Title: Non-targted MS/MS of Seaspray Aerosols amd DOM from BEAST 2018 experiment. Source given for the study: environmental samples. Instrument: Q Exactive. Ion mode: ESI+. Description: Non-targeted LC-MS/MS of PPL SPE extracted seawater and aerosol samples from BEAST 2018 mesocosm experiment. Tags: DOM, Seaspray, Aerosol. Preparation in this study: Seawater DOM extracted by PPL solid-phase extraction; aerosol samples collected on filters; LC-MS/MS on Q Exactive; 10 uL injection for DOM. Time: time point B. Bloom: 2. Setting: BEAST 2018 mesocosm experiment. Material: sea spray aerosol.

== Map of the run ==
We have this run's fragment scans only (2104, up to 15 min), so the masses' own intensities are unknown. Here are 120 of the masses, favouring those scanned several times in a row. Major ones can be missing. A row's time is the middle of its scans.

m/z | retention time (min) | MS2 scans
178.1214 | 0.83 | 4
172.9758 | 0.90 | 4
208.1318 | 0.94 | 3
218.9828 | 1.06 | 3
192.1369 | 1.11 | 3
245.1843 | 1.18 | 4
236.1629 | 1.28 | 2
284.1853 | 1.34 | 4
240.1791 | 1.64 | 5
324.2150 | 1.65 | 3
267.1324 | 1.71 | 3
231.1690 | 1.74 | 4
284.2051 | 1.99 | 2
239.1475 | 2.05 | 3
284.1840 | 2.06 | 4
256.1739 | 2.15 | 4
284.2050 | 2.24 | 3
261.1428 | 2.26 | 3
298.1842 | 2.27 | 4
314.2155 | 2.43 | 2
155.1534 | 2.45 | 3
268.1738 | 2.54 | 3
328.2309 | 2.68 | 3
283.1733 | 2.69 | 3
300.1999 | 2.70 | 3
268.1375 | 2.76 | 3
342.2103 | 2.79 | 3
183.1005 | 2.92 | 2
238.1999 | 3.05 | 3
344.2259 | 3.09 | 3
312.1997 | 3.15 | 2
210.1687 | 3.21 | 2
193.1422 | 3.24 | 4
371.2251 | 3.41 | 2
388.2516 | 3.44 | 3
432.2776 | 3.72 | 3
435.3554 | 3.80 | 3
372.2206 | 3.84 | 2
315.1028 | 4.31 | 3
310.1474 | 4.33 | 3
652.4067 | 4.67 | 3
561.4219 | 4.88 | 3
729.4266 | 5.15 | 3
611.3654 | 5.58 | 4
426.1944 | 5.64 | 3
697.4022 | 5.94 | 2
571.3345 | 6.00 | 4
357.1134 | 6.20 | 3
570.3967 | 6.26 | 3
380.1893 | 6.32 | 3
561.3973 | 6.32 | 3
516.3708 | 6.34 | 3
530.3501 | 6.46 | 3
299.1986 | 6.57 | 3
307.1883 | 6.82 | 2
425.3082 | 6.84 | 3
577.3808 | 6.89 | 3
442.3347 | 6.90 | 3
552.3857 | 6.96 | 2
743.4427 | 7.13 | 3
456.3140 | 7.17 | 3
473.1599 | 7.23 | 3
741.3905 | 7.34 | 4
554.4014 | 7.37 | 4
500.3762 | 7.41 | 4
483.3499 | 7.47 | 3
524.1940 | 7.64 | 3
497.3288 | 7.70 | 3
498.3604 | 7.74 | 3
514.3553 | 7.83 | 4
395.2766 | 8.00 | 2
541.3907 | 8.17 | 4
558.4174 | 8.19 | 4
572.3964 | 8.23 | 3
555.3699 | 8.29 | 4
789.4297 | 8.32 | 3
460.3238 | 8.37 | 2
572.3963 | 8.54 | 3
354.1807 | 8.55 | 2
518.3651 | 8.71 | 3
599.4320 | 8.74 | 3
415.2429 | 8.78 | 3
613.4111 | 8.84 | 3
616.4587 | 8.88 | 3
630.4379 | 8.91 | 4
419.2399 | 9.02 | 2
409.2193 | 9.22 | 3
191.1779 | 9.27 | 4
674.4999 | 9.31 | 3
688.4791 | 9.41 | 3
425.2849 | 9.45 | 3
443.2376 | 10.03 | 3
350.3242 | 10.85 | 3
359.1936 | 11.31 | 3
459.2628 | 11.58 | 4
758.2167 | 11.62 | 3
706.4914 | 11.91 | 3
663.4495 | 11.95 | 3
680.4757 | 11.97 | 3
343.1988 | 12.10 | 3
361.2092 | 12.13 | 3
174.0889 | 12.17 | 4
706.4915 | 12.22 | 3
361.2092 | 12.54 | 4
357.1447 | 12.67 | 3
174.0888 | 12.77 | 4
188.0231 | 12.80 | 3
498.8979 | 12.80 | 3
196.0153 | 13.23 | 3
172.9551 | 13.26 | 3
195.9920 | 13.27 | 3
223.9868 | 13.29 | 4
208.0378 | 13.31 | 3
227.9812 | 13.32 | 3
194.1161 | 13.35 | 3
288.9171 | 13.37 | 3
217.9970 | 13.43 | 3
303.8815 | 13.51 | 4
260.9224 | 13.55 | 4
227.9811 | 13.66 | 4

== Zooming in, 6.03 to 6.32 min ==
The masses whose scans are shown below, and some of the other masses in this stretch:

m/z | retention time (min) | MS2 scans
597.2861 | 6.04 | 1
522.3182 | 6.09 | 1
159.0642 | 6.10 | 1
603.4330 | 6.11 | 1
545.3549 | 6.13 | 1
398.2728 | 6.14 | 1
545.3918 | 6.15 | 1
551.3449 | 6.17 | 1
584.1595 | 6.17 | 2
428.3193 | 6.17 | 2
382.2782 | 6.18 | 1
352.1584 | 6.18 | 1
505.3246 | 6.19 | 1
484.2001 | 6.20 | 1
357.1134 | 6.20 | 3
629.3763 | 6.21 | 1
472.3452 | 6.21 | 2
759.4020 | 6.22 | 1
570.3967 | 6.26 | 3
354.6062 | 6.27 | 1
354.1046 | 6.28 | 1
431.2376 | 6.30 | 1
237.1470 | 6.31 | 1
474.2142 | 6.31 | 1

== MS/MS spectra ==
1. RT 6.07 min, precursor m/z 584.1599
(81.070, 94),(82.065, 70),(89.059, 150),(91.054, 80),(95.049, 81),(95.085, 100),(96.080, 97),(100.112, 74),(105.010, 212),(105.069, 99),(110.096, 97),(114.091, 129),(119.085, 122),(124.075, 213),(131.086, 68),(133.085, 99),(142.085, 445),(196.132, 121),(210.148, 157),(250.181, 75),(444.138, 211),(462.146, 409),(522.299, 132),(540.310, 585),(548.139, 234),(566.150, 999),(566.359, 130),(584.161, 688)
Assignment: Precursor loses H2O to 566.150, 2 H2O to 548.139. Small ions: 142.085 C7H12NO2+, 133.085 C6H13O3+, 124.075 C7H10NO+, 119.085 C9H11+, 114.091 C6H12NO+, 110.096 C7H12N+, 105.069 C8H9+, 96.080 C6H10N+, 95.085 C7H11+, 89.059 C4H9O2+, 81.070 C6H9+.

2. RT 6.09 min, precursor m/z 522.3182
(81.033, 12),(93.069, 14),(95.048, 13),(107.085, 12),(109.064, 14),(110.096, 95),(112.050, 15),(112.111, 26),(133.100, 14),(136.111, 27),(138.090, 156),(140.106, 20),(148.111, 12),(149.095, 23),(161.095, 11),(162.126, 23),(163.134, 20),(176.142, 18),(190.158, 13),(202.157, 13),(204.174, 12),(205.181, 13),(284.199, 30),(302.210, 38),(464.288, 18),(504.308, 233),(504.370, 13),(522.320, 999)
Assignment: Precursor ion composition C32H44NO5+; no structure assigned.
Annotated peaks: 522.320: C32H44NO5+ (precursor); 504.308: C32H42NO4+; 302.210: C19H28NO2+; 284.199: C19H26NO+; 204.174: C14H22N+; 202.157: C14H20N+; 190.158: C13H20N+; 176.142: C12H18N+; 162.126: C11H16N+; 161.095: C11H13O+; 149.095: C10H13O+; 148.111: C10H14N+; 140.106: C8H14NO+; 138.090: C8H12NO+; 136.111: C9H14N+; 133.100: C10H13+; 112.111: C7H14N+; 110.096: C7H12N+; 109.064: C7H9O+; 107.085: C8H11+; 95.048: C6H7O+; 93.069: C7H9+; 81.033: C5H5O+

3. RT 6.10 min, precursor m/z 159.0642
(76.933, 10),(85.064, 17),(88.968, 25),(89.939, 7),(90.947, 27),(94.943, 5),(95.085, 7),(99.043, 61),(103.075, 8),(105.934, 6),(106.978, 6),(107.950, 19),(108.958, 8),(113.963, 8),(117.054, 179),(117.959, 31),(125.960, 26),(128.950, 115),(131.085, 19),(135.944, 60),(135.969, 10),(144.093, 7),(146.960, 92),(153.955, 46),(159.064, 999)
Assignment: C7H11O4+; most likely C7H10O4 as [M+H]+. No structure assigned.

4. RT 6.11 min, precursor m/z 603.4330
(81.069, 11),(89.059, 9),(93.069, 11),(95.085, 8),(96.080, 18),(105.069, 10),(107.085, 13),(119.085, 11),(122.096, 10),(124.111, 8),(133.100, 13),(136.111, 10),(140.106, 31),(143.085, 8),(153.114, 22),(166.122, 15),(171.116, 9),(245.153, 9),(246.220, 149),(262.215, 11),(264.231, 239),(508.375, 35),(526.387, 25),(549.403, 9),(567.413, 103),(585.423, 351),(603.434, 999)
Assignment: The ion is C35H59N2O6+.
Annotated peaks: 603.434: C35H59N2O6+ (precursor); 585.423: C35H57N2O5+; 567.413: C35H55N2O4+; 526.387: C33H52NO4+; 508.375: C33H50NO3+; 264.231: C17H30NO+; 246.220: C17H28N+; 166.122: C10H16NO+; 140.106: C8H14NO+; 96.080: C6H10N+

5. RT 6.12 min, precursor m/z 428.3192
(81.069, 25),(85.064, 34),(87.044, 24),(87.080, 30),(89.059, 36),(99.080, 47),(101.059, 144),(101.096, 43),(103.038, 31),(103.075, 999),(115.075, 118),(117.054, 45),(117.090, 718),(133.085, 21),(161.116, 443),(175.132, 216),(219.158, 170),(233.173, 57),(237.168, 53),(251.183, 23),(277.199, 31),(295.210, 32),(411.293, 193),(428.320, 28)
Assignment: C20H46NO8+; most likely C20H42O8 as [M+NH4]+. No structure assigned. Likely class: Glycerolipids.
Annotated peaks: 428.320: C20H46NO8+ (precursor); 411.293: C20H43O8+; 237.168: C11H25O5+; 233.173: C12H25O4+; 219.158: C11H23O4+; 175.132: C9H19O3+; 161.116: C8H17O3+; 117.090: C6H13O2+; 117.054: C5H9O3+; 115.075: C6H11O2+; 103.075: C5H11O2+; 101.096: C6H13O+; 101.059: C5H9O2+; 99.080: C6H11O+

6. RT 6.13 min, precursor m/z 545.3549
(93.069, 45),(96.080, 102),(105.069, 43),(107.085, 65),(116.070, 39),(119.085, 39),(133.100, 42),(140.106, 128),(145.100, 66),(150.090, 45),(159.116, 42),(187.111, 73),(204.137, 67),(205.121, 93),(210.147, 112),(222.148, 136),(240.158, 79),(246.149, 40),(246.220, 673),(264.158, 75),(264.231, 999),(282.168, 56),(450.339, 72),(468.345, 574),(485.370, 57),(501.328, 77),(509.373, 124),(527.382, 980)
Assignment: Small ions: 145.100 C11H13+, 140.106 C8H14NO+, 107.085 C8H11+, 96.080 C6H10N+.

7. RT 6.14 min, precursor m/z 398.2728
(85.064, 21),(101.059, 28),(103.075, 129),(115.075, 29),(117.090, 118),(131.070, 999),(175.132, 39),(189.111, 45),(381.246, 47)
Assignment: C18H40NO8+; most likely C18H36O8 as [M+NH4]+. No structure assigned. Likely class: Organooxygen compounds.
Candidates for C18H36O8 [M+NH4]+, with the chance of each: CC(O)COC(C)COC(C)COC(C)COC(C)COC(C)C(=O)O (in silico) 14%; CC(O)COC(C)COC(C)COC(C)C(=O)OC(C)COC(C)CO 5%; not listed 81%
Annotated peaks: 381.246: C18H37O8+; 189.111: C9H17O4+; 131.070: C6H11O3+; 117.090: C6H13O2+; 103.075: C5H11O2+

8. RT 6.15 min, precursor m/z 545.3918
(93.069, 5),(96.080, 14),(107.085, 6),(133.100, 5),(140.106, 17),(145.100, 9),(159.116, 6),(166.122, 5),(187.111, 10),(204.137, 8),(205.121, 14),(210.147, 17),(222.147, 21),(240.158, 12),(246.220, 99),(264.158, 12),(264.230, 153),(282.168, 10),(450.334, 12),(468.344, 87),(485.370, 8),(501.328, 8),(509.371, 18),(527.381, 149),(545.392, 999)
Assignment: The ion is C32H53N2O5+.
Annotated peaks: 545.392: C32H53N2O5+ (precursor); 527.381: C32H51N2O4+; 509.371: C32H49N2O3+; 501.328: C29H45N2O5+; 485.370: C30H49N2O3+; 468.344: C30H46NO3+; 450.334: C30H44NO2+; 282.168: C15H24NO4+; 264.230: C17H30NO+; 264.158: C15H22NO3+; 246.220: C17H28N+; 240.158: C13H22NO3+; 222.147: C13H20NO2+; 210.147: C12H20NO2+; 205.121: C13H17O2+; 204.137: C13H18NO+; 187.111: C13H15O+; 145.100: C11H13+; 140.106: C8H14NO+; 107.085: C8H11+; 96.080: C6H10N+

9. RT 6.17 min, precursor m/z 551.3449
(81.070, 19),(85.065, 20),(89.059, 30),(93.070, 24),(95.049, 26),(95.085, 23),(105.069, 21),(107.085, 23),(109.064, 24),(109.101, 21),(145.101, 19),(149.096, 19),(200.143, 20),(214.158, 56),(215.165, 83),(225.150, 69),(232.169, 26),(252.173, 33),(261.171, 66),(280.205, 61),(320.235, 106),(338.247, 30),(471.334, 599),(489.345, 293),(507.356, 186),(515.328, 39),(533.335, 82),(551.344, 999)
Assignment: Ranked ion formulas (unconfirmed): C33H47N2O5+, score 0.56. If right, neutral C33H46N2O5, [M+H]+. Assuming C33H47N2O5+: assigned product ions: 533.335 C33H45N2O4+, 507.356 C32H47N2O3+, 489.345 C32H45N2O2+, 471.334 C32H43N2O+, 320.235 C23H30N+, 280.205 C20H26N+, 252.173 C18H22N+, 232.169 C15H22NO+, 214.158 C15H20N+, 109.064 C7H9O+, 95.049 C6H7O+. Precursor loses H2O to 533.335, CO2 to 507.356.

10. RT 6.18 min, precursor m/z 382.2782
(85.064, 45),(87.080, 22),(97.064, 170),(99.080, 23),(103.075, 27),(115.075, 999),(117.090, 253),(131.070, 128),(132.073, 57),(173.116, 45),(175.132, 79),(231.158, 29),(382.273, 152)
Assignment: C18H40NO7+; most likely C18H36O7 as [M+NH4]+. No structure assigned.
Candidates for C18H36O7 [M+NH4]+, with the chance of each: CC(O)COC(C)COC(C)COC(C)COC(C)COCC1CO1 (in silico) 7%; CC(O)COC(C)COCC(C)OCC(C)OCC1COC(C)(C)O1 4%; CC(=O)COCC(C)OCC(C)OCC(C)OCC(C)OCC(C)O (in silico) 3%; not listed 86%
Annotated peaks: 382.273: C18H40NO7+ (precursor); 175.132: C9H19O3+; 173.116: C9H17O3+; 131.070: C6H11O3+; 117.090: C6H13O2+; 115.075: C6H11O2+; 97.064: C6H9O+; 85.064: C5H9O+

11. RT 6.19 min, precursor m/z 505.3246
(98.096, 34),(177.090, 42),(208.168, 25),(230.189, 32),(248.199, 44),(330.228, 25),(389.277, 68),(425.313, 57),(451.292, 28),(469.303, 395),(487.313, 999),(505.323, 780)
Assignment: C28H45N2O6+; most likely C28H44N2O6 as [M+H]+. No structure assigned.
Annotated peaks: 505.323: C28H45N2O6+ (precursor); 487.313: C28H43N2O5+; 469.303: C28H41N2O4+; 425.313: C27H41N2O2+; 389.277: C23H37N2O3+; 248.199: C16H26NO+; 177.090: C11H13O2+

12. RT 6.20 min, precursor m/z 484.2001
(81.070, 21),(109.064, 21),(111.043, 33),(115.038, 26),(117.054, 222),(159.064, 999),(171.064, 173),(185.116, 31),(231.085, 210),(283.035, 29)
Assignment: Ranked ion formulas (unconfirmed): C19H34NO13+, score 0.34. Small ions: 171.064 C8H11O4+, 159.064 C7H11O4+, 117.054 C5H9O3+.

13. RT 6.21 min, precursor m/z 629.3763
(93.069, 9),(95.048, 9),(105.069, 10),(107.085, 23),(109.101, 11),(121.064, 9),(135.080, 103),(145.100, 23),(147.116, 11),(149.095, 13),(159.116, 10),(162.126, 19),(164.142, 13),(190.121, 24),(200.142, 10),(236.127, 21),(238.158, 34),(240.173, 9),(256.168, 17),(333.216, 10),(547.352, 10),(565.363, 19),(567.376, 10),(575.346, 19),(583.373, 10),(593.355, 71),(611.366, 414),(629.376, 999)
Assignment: Precursor loses H2O to 611.366, 2 H2O to 593.355. Small ions: 145.100 C11H13+, 135.080 C9H11O+, 107.085 C8H11+.

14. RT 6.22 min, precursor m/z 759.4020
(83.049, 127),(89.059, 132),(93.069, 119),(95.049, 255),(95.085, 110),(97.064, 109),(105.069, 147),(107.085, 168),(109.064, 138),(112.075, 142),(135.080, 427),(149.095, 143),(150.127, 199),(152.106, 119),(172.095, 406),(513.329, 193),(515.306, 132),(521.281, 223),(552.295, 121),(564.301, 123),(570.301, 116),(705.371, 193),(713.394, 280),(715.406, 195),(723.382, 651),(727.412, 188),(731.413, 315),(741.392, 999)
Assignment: Precursor loses H2O to 741.392, 2 H2O to 723.382, 3 H2O to 705.371. Small ions: 172.095 C8H14NO3+, 152.106 C9H14NO+, 149.095 C10H13O+, 135.080 C9H11O+, 112.075 C6H10NO+, 109.064 C7H9O+, 107.085 C8H11+, 105.069 C8H9+, 97.064 C6H9O+, 95.085 C7H11+, 95.049 C6H7O+, 93.069 C7H9+, 89.059 C4H9O2+, 83.049 C5H7O+.

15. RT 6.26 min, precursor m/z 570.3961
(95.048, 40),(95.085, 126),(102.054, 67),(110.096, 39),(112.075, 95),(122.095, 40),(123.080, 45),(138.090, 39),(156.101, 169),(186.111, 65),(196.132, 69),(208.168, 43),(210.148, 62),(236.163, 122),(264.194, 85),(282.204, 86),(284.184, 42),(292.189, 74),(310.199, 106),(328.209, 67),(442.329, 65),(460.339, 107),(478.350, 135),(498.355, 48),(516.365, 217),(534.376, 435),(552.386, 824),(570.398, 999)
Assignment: C31H56NO8+; most likely C31H55NO8 as [M+H]+. No structure assigned.
Annotated peaks: 570.398: C31H56NO8+ (precursor); 552.386: C31H54NO7+; 534.376: C31H52NO6+; 516.365: C31H50NO5+; 498.355: C31H48NO4+; 478.350: C28H48NO5+; 460.339: C28H46NO4+; 442.329: C28H44NO3+; 328.209: C17H30NO5+; 310.199: C17H28NO4+; 292.189: C17H26NO3+; 284.184: C15H26NO4+; 282.204: C16H28NO3+; 264.194: C16H26NO2+; 236.163: C14H22NO2+; 210.148: C12H20NO2+; 208.168: C13H22NO+; 196.132: C11H18NO2+; 186.111: C9H16NO3+; 156.101: C8H14NO2+; 138.090: C8H12NO+; 123.080: C8H11O+; 122.095: C8H12N+; 112.075: C6H10NO+; 110.096: C7H12N+; 102.054: C4H8NO2+; 95.085: C7H11+; 95.048: C6H7O+

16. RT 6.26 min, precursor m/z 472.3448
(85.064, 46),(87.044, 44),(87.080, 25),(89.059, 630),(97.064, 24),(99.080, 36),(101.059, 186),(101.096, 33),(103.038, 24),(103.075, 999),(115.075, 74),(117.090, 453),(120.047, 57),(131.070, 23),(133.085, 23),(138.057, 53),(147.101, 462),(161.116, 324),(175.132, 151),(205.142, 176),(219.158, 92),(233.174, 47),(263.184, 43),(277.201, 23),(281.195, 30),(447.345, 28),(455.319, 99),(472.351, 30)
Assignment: C22H50NO9+; most likely C22H46O9 as [M+NH4]+. No structure assigned. Likely class: Organooxygen compounds.
Annotated peaks: 455.319: C22H47O9+; 233.174: C12H25O4+; 219.158: C11H23O4+; 205.142: C10H21O4+; 175.132: C9H19O3+; 161.116: C8H17O3+; 147.101: C7H15O3+; 117.090: C6H13O2+; 115.075: C6H11O2+; 103.075: C5H11O2+; 101.059: C5H9O2+; 89.059: C4H9O2+; 87.044: C4H7O2+; 85.064: C5H9O+

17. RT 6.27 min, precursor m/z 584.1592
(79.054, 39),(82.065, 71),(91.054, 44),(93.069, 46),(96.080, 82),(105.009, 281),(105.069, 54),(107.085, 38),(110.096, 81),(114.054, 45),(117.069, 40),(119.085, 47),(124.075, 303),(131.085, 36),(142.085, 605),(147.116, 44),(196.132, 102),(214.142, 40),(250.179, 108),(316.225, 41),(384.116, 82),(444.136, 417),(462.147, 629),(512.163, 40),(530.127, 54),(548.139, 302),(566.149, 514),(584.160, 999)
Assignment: Precursor loses H2O to 566.149, 2 H2O to 548.139. Small ions: 147.116 C11H15+, 142.085 C7H12NO2+, 131.085 C10H11+, 124.075 C7H10NO+, 119.085 C9H11+, 117.069 C9H9+, 114.054 C5H8NO2+, 110.096 C7H12N+, 107.085 C8H11+, 105.069 C8H9+, 96.080 C6H10N+, 93.069 C7H9+, 91.054 C7H7+, 82.065 C5H8N+, 79.054 C6H7+.

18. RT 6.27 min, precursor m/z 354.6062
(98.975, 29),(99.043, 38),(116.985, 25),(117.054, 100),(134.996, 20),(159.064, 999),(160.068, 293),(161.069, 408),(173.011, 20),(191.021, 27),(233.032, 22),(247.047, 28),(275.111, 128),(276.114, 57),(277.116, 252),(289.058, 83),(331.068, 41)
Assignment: Small ions: 117.054 C5H9O3+.

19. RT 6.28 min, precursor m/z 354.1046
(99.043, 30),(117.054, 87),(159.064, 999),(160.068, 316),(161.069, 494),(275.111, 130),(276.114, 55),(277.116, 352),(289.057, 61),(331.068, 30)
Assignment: Small ions: 159.064 C7H11O4+, 117.054 C5H9O3+.

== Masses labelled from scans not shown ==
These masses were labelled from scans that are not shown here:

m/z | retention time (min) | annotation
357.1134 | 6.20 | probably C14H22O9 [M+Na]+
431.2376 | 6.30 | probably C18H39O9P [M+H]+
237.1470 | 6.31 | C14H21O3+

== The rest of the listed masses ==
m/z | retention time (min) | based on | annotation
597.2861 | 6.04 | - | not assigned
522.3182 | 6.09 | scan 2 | C32H44NO5+
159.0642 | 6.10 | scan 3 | probably C7H10O4 [M+H]+
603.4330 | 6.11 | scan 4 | C35H59N2O6+
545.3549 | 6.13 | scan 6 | not assigned
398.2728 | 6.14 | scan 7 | probably C18H36O8 [M+NH4]+
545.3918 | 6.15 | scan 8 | C32H53N2O5+
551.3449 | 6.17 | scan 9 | not assigned
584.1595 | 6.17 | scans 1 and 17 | not assigned
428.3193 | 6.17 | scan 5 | probably C20H42O8 [M+NH4]+
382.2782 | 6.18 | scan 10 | probably C18H36O7 [M+NH4]+
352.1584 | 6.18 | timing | probably [M+NH4]+ of the molecule that gives 357.1134 (C14H22O9)
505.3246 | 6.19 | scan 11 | probably C28H44N2O6 [M+H]+
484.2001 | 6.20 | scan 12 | not assigned
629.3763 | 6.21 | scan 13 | not assigned
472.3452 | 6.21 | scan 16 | probably C22H46O9 [M+NH4]+
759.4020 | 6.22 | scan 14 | not assigned
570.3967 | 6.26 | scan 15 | probably C31H55NO8 [M+H]+
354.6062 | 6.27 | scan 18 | not assigned
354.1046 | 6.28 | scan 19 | not assigned
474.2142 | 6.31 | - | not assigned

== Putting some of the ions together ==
- At 6.20 min, 2 masses probably come from one molecule, C14H22O9: 357.1134 [M+Na]+ and 352.1584 [M+NH4]+.